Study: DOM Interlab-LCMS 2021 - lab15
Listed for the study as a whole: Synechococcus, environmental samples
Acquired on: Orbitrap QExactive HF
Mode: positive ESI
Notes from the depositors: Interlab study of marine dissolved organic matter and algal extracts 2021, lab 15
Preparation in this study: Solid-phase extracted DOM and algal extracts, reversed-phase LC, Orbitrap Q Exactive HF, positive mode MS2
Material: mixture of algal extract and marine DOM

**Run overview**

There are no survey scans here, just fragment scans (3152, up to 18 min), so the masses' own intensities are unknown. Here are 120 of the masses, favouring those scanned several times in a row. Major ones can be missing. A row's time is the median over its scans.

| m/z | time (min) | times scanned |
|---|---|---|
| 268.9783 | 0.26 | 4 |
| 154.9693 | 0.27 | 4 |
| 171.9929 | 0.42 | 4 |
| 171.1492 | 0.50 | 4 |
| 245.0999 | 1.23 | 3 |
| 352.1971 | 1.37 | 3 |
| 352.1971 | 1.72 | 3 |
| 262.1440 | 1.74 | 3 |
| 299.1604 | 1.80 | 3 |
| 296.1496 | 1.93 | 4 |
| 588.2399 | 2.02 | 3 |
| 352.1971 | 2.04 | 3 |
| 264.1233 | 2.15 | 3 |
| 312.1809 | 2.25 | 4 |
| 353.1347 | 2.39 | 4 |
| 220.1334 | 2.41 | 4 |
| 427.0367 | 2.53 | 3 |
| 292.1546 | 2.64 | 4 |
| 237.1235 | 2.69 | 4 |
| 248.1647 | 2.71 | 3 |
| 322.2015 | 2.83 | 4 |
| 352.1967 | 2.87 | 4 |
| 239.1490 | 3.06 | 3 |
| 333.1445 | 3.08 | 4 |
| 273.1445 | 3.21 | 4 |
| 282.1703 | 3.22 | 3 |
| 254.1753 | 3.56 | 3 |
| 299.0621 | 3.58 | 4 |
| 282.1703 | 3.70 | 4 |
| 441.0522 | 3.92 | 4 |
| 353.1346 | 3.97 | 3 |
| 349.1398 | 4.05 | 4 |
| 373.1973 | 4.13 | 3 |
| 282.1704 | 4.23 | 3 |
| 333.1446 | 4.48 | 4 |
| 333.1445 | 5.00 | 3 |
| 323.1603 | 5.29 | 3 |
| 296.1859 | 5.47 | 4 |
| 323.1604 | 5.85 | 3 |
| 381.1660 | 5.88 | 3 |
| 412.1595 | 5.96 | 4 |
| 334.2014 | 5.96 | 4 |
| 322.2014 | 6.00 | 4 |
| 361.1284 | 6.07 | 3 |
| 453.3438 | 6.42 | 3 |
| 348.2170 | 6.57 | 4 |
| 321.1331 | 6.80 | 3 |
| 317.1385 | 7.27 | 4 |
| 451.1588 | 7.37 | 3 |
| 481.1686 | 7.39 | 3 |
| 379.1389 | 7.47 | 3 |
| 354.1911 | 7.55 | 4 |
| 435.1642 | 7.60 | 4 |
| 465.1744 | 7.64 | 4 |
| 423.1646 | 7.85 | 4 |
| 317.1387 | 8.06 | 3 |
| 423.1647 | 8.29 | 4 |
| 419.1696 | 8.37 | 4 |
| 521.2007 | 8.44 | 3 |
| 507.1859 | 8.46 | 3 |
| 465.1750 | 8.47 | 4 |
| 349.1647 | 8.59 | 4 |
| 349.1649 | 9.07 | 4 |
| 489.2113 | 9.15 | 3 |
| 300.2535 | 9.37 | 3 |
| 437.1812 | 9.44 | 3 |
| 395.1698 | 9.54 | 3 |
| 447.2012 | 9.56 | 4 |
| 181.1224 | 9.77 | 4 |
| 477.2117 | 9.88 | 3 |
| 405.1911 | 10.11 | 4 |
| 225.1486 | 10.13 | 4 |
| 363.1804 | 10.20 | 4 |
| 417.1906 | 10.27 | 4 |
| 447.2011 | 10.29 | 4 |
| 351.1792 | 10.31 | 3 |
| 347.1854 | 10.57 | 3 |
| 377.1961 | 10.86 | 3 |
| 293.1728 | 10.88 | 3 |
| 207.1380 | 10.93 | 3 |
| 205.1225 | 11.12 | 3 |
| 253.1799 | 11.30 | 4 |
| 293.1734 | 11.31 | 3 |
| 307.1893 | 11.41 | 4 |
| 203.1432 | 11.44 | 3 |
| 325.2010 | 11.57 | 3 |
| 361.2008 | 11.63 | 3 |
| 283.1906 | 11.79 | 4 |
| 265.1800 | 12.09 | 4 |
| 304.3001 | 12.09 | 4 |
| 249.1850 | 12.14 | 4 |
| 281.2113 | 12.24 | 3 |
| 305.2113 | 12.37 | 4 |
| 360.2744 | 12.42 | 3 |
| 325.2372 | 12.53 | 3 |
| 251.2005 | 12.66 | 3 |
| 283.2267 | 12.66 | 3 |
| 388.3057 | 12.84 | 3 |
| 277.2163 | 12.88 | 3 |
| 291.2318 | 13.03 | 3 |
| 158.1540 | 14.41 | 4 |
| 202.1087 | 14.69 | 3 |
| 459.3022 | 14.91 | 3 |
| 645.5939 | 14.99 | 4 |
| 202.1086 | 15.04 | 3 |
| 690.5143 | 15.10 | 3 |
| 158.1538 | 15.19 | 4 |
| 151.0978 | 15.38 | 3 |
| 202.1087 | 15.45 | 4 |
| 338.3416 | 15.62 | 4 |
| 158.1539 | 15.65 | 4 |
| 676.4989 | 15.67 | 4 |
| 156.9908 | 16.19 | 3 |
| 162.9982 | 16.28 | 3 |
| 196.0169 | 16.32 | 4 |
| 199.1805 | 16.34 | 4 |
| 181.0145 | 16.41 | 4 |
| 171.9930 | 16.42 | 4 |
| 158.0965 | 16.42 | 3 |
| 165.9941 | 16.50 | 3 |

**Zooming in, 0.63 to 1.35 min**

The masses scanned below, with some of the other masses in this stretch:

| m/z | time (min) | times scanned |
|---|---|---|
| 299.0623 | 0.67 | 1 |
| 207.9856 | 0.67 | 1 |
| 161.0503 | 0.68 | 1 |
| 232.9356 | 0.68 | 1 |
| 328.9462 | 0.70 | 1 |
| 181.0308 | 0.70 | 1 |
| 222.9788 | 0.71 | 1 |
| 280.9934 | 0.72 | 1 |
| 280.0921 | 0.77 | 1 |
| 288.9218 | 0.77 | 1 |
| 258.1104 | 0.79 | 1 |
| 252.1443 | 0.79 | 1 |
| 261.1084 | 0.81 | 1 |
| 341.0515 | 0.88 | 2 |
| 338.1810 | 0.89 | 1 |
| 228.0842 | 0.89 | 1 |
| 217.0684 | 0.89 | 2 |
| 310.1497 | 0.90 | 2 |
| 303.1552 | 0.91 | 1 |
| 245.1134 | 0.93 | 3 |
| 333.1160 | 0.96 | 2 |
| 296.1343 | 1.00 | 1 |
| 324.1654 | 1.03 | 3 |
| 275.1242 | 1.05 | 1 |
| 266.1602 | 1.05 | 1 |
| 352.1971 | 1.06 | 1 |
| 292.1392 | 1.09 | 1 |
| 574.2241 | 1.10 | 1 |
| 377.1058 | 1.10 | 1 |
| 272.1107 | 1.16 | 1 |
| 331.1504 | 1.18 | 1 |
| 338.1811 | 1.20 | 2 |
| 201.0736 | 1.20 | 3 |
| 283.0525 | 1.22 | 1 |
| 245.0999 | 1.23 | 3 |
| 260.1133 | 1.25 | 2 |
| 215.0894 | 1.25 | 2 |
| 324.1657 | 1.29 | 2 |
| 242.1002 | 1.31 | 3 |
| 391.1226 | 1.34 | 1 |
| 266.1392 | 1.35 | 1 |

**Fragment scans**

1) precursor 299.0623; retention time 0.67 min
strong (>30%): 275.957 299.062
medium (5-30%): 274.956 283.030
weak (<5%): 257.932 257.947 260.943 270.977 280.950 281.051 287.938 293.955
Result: Likely inorganic or metal-containing ion.

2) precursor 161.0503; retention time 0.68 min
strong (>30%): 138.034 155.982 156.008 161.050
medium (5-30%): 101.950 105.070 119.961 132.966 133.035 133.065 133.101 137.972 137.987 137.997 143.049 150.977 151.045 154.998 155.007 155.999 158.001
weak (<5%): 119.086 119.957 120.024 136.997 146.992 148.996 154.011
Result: Unknown.

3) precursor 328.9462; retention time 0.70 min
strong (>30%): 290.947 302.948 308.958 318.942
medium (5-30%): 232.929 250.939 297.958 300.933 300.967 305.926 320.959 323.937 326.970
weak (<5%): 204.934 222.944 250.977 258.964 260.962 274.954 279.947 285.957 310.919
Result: Likely inorganic or metal-containing ion.

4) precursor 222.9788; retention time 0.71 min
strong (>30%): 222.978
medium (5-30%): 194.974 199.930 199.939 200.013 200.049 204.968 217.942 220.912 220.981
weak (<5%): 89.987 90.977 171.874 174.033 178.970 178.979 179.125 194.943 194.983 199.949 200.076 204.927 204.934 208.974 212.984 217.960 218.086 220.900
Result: Likely inorganic or metal-containing ion.

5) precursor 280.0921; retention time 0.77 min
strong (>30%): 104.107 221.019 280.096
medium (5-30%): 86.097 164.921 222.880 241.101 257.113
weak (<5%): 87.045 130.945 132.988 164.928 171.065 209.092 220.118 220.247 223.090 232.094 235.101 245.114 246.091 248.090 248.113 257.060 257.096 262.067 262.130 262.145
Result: Tentatively Glycero-3-phosphocholine, C[N+](C)(C)CCOP(=O)([O-])OCC(O)CO (C8H20NO6P, [M+Na]+). Likely class: Glycerophospholipids.
Ranked candidates for C8H20NO6P [M+Na]+:
- Glycero-3-phosphocholine, C[N+](C)(C)CCOP(=O)([O-])OCC(O)CO: 0.62
- beta-glycerylphosphocholine, C[N+](C)(C)CCOP(=O)([O-])OC(CO)CO: 0.12
- something else: 0.26
Peak formulas, by exact mass:
- 280.096: C8H20NNaO6P+ precursor
- 221.019: C5H11NaO6P+
- 104.107: C5H14NO+
- 86.097: C5H12N+

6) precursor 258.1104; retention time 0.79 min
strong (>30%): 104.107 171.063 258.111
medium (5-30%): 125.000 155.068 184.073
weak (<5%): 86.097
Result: Appears at about the same time as scan 5, and together they fit one molecule, C8H20NO6P, as [M+Na]+ there and [M+H]+ here. That would make the ion C8H21NO6P+.
Peak formulas, by exact mass:
- 258.111: C8H21NO6P+ precursor
- 184.073: C5H15NO4P+
- 125.000: C2H6O4P+
- 104.107: C5H14NO+
- 86.097: C5H12N+

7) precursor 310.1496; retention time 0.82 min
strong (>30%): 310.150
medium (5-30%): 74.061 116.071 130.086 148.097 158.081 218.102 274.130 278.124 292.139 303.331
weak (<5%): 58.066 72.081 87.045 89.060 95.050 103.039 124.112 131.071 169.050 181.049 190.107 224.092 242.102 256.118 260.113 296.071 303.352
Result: Ion C12H24NO8+, likely [M+H]+ of C12H23NO8; structure open. Likely class: Organooxygen compounds.
Peak formulas, by exact mass:
- 310.150: C12H24NO8+ precursor
- 292.139: C12H22NO7+
- 278.124: C11H20NO7+
- 274.130: C12H20NO6+
- 260.113: C11H18NO6+
- 256.118: C12H18NO5+
- 224.092: C11H14NO4+
- 218.102: C9H16NO5+
- 190.107: C8H16NO4+
- 181.049: C9H9O4+
- 169.050: C8H9O4+
- 158.081: C7H12NO3+
- 148.097: C6H14NO3+
- 131.071: C6H11O3+
- 130.086: C6H12NO2+
- 124.112: C8H14N+
- 116.071: C5H10NO2+
- 103.039: C4H7O3+
- 95.050: C6H7O+
- 89.060: C4H9O2+
- 87.045: C4H7O2+
- 74.061: C3H8NO+
- 72.081: C4H10N+
- 58.066: C3H8N+

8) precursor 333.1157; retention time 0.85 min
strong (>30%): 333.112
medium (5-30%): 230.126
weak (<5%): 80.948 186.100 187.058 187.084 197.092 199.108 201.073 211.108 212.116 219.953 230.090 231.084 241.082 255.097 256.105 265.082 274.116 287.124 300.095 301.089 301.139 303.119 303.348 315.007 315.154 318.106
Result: Losses from the precursor: CH4O to 301.089, C5H8O4 to 201.073, C6H10O4 to 187.058.

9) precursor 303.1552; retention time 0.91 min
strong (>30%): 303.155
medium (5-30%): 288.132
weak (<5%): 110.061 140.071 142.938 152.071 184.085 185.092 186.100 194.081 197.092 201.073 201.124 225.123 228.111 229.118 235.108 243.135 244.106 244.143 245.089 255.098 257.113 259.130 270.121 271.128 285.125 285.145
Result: Ion C13H23N2O6+, likely [M+H]+ of C13H22N2O6; structure open. Likely class: Carboxylic acids and derivatives.
Ranked candidates for C13H22N2O6 [M+H]+:
- Palythinol, COC1=C(NC(C)CO)CC(O)(CO)CC1=NCC(=O)O: 0.09
- COC1=C(NCC(C)O)CC(O)(CO)CC1=NCC(=O)O: 0.07
- something else: 0.84
Peak formulas, by exact mass:
- 303.155: C13H23N2O6+ precursor
- 288.132: C12H20N2O6+•
- 285.145: C13H21N2O5+
- 257.113: C11H17N2O5+
- 255.098: C11H15N2O5+
- 244.106: C10H16N2O5+•
- 243.135: C11H19N2O4+
- 235.108: C12H15N2O3+
- 229.118: C10H17N2O4+
- 225.123: C11H17N2O3+
- 201.124: C9H17N2O3+
- 197.092: C9H13N2O3+
- 194.081: C10H12NO3+
- 152.071: C8H10NO2+
- 140.071: C7H10NO2+

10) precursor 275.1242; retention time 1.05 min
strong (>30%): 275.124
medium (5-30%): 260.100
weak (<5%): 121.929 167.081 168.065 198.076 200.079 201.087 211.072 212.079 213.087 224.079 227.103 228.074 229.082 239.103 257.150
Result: Ion C11H19N2O6+, likely [M+H]+ of C11H18N2O6; structure open.
Peak formulas, by exact mass:
- 275.124: C11H19N2O6+ precursor
- 260.100: C10H16N2O6+•
- 239.103: C11H15N2O4+
- 229.082: C9H13N2O5+
- 227.103: C10H15N2O4+
- 213.087: C9H13N2O4+
- 211.072: C9H11N2O4+
- 201.087: C8H13N2O4+
- 200.079: C8H12N2O4+•
- 198.076: C9H12NO4+
- 167.081: C8H11N2O2+

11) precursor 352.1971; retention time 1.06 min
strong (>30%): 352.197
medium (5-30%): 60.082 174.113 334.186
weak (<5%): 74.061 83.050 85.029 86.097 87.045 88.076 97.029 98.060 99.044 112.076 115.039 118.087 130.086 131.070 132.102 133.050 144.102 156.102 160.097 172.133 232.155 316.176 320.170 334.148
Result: The ion is C15H30NO8+.
Peak formulas, by exact mass:
- 352.197: C15H30NO8+ precursor
- 334.186: C15H28NO7+
- 316.176: C15H26NO6+
- 232.155: C11H22NO4+
- 174.113: C8H16NO3+
- 172.133: C9H18NO2+
- 160.097: C7H14NO3+
- 156.102: C8H14NO2+
- 144.102: C7H14NO2+
- 133.050: C5H9O4+
- 132.102: C6H14NO2+
- 131.070: C6H11O3+
- 130.086: C6H12NO2+
- 118.087: C5H12NO2+
- 115.039: C5H7O3+
- 112.076: C6H10NO+
- 99.044: C5H7O2+
- 98.060: C5H8NO+
- 97.029: C5H5O2+
- 88.076: C4H10NO+
- 87.045: C4H7O2+
- 86.097: C5H12N+
- 85.029: C4H5O2+
- 83.050: C5H7O+
- 74.061: C3H8NO+
- 60.082: C3H10N+

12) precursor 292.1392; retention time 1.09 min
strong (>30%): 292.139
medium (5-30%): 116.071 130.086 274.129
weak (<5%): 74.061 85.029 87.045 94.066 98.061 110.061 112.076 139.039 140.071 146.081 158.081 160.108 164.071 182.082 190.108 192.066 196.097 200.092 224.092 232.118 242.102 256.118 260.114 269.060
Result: The ion is C12H22NO7+.
Peak formulas, by exact mass:
- 292.139: C12H22NO7+ precursor
- 274.129: C12H20NO6+
- 260.114: C11H18NO6+
- 256.118: C12H18NO5+
- 242.102: C11H16NO5+
- 232.118: C10H18NO5+
- 224.092: C11H14NO4+
- 200.092: C9H14NO4+
- 196.097: C10H14NO3+
- 192.066: C10H10NO3+
- 190.108: C8H16NO4+
- 182.082: C9H12NO3+
- 164.071: C9H10NO2+
- 158.081: C7H12NO3+
- 146.081: C6H12NO3+
- 140.071: C7H10NO2+
- 139.039: C7H7O3+
- 130.086: C6H12NO2+
- 116.071: C5H10NO2+
- 112.076: C6H10NO+
- 110.061: C6H8NO+
- 98.061: C5H8NO+
- 94.066: C6H8N+
- 87.045: C4H7O2+
- 85.029: C4H5O2+
- 74.061: C3H8NO+

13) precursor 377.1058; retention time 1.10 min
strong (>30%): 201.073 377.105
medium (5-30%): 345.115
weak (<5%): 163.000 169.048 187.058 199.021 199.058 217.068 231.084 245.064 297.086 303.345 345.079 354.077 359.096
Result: Ion C13H22NaO11+, likely [M+Na]+ of C13H22O11; structure open.
Peak formulas, by exact mass:
- 377.105: C13H22NaO11+ precursor
- 359.096: C13H20NaO10+
- 345.079: C12H18NaO10+
- 231.084: C8H16NaO6+
- 217.068: C7H14NaO6+
- 201.073: C7H14NaO5+
- 199.021: C6H8NaO6+
- 169.048: C6H10NaO4+

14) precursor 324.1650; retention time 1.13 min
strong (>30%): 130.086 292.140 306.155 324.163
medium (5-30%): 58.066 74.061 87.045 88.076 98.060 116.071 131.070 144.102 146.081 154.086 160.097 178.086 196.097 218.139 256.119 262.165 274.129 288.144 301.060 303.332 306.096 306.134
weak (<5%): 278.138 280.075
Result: Ion C13H26NO8+, likely [M+H]+ of C13H25NO8; structure open.
Peak formulas, by exact mass:
- 324.163: C13H26NO8+ precursor
- 306.155: C13H24NO7+
- 292.140: C12H22NO7+
- 288.144: C13H22NO6+
- 274.129: C12H20NO6+
- 262.165: C12H24NO5+
- 256.119: C12H18NO5+
- 218.139: C10H20NO4+
- 196.097: C10H14NO3+
- 178.086: C10H12NO2+
- 160.097: C7H14NO3+
- 154.086: C8H12NO2+
- 146.081: C6H12NO3+
- 144.102: C7H14NO2+
- 131.070: C6H11O3+
- 130.086: C6H12NO2+
- 116.071: C5H10NO2+
- 98.060: C5H8NO+
- 88.076: C4H10NO+
- 87.045: C4H7O2+
- 74.061: C3H8NO+
- 58.066: C3H8N+

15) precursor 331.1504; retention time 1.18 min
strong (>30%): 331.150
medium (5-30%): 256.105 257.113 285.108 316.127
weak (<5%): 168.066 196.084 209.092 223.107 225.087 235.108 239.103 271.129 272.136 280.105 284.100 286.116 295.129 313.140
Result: Ion C14H23N2O7+, likely [M+H]+ of C14H22N2O7; structure open. Likely class: Carboxylic acids and derivatives.
Peak formulas, by exact mass:
- 331.150: C14H23N2O7+ precursor
- 316.127: C13H20N2O7+•
- 295.129: C14H19N2O5+
- 285.108: C12H17N2O6+
- 257.113: C11H17N2O5+
- 256.105: C11H16N2O5+•
- 225.087: C10H13N2O4+
- 209.092: C10H13N2O3+

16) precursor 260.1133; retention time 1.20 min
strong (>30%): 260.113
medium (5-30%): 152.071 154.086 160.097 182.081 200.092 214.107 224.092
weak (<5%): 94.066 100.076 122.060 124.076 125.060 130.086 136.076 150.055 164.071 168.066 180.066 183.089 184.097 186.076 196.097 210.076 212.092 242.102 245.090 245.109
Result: Ion C11H18NO6+, likely [M+H]+ of C11H17NO6; structure open. Likely class: Carboxylic acids and derivatives.
Peak formulas, by exact mass:
- 260.113: C11H18NO6+ precursor
- 242.102: C11H16NO5+
- 224.092: C11H14NO4+
- 214.107: C10H16NO4+
- 212.092: C10H14NO4+
- 210.076: C10H12NO4+
- 200.092: C9H14NO4+
- 196.097: C10H14NO3+
- 186.076: C8H12NO4+
- 184.097: C9H14NO3+
- 182.081: C9H12NO3+
- 180.066: C9H10NO3+
- 168.066: C8H10NO3+
- 164.071: C9H10NO2+
- 160.097: C7H14NO3+
- 154.086: C8H12NO2+
- 152.071: C8H10NO2+
- 150.055: C8H8NO2+
- 136.076: C8H10NO+
- 130.086: C6H12NO2+
- 125.060: C7H9O2+
- 124.076: C7H10NO+
- 122.060: C7H8NO+
- 100.076: C5H10NO+
- 94.066: C6H8N+

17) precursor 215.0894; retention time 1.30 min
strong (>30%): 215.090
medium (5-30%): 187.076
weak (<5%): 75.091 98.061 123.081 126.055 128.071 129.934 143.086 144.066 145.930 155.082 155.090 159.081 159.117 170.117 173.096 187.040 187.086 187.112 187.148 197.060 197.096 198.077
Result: Low-mass fragments fit 155.082 C7H11N2O2+, 144.066 C6H10NO3+, 143.086 C11H11+, 75.091 C3H11N2+.

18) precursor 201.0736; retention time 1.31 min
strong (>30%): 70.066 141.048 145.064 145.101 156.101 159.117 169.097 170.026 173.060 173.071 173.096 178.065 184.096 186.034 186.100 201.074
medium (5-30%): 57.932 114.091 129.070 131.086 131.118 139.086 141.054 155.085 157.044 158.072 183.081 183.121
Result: Losses from the precursor: C2H4O2 to 141.054. Low-mass fragments fit 155.085 C12H11+, 129.070 C10H9+, 70.066 C4H8N+. Often a marker: 70.066 (proline immonium); isomers are possible.

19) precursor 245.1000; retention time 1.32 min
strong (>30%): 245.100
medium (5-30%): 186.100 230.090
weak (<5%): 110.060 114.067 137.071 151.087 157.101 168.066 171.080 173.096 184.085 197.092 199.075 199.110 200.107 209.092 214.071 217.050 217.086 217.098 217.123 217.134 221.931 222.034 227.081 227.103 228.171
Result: Low-mass fragments fit 168.066 C8H10NO3+, 157.101 C12H13+, 151.087 C8H11N2O+, 137.071 C7H9N2O+, 114.067 C4H8N3O+, 110.060 C6H8NO+.

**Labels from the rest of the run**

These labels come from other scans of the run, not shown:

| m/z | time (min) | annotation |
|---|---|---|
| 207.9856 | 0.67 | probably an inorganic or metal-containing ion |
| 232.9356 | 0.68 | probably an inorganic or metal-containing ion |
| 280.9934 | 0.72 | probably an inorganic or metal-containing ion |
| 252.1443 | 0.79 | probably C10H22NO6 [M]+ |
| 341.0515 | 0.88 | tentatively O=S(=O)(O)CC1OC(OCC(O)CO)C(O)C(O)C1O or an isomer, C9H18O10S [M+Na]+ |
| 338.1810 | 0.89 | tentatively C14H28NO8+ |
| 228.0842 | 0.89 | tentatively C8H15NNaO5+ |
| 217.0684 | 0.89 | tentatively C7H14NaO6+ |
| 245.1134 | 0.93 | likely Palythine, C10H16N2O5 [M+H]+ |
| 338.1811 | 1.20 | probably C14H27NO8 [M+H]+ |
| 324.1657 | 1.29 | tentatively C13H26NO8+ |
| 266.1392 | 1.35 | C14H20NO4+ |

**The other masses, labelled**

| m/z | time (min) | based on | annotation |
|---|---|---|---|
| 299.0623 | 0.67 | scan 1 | probably an inorganic or metal-containing ion |
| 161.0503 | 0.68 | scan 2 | unknown |
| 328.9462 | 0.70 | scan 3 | probably an inorganic or metal-containing ion |
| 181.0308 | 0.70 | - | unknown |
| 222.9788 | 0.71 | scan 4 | probably an inorganic or metal-containing ion |
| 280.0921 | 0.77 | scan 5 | tentatively Glycero-3-phosphocholine, C8H20NO6P [M+Na]+ |
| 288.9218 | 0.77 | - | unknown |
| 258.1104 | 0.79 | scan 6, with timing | probably [M+H]+ of the molecule that gives 280.0921 (tentatively Glycero-3-phosphocholine) |
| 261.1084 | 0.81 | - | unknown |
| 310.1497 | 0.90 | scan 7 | probably C12H23NO8 [M+H]+ |
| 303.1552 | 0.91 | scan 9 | probably C13H22N2O6 [M+H]+ |
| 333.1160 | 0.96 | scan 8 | unknown |
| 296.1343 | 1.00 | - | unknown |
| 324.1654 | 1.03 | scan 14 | probably C13H25NO8 [M+H]+ |
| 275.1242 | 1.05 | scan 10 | probably C11H18N2O6 [M+H]+ |
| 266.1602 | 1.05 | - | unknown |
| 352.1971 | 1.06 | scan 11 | C15H30NO8+ |
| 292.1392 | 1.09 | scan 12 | C12H22NO7+ |
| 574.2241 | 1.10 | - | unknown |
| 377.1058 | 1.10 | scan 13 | probably C13H22O11 [M+Na]+ |
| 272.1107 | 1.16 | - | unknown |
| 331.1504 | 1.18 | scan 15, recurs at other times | probably C14H22N2O7 [M+H]+ (perhaps background, or a peak's tail) |
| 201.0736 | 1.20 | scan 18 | unknown |
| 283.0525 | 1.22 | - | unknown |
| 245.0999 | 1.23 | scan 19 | unknown |
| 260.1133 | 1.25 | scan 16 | probably C11H17NO6 [M+H]+ |
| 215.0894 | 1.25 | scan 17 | unknown |
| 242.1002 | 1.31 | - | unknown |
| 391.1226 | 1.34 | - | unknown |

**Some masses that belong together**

- At 0.77 min, 2 masses probably come from one molecule, tentatively Glycero-3-phosphocholine (C8H20NO6P): 280.0921 [M+Na]+ and 258.1104 [M+H]+.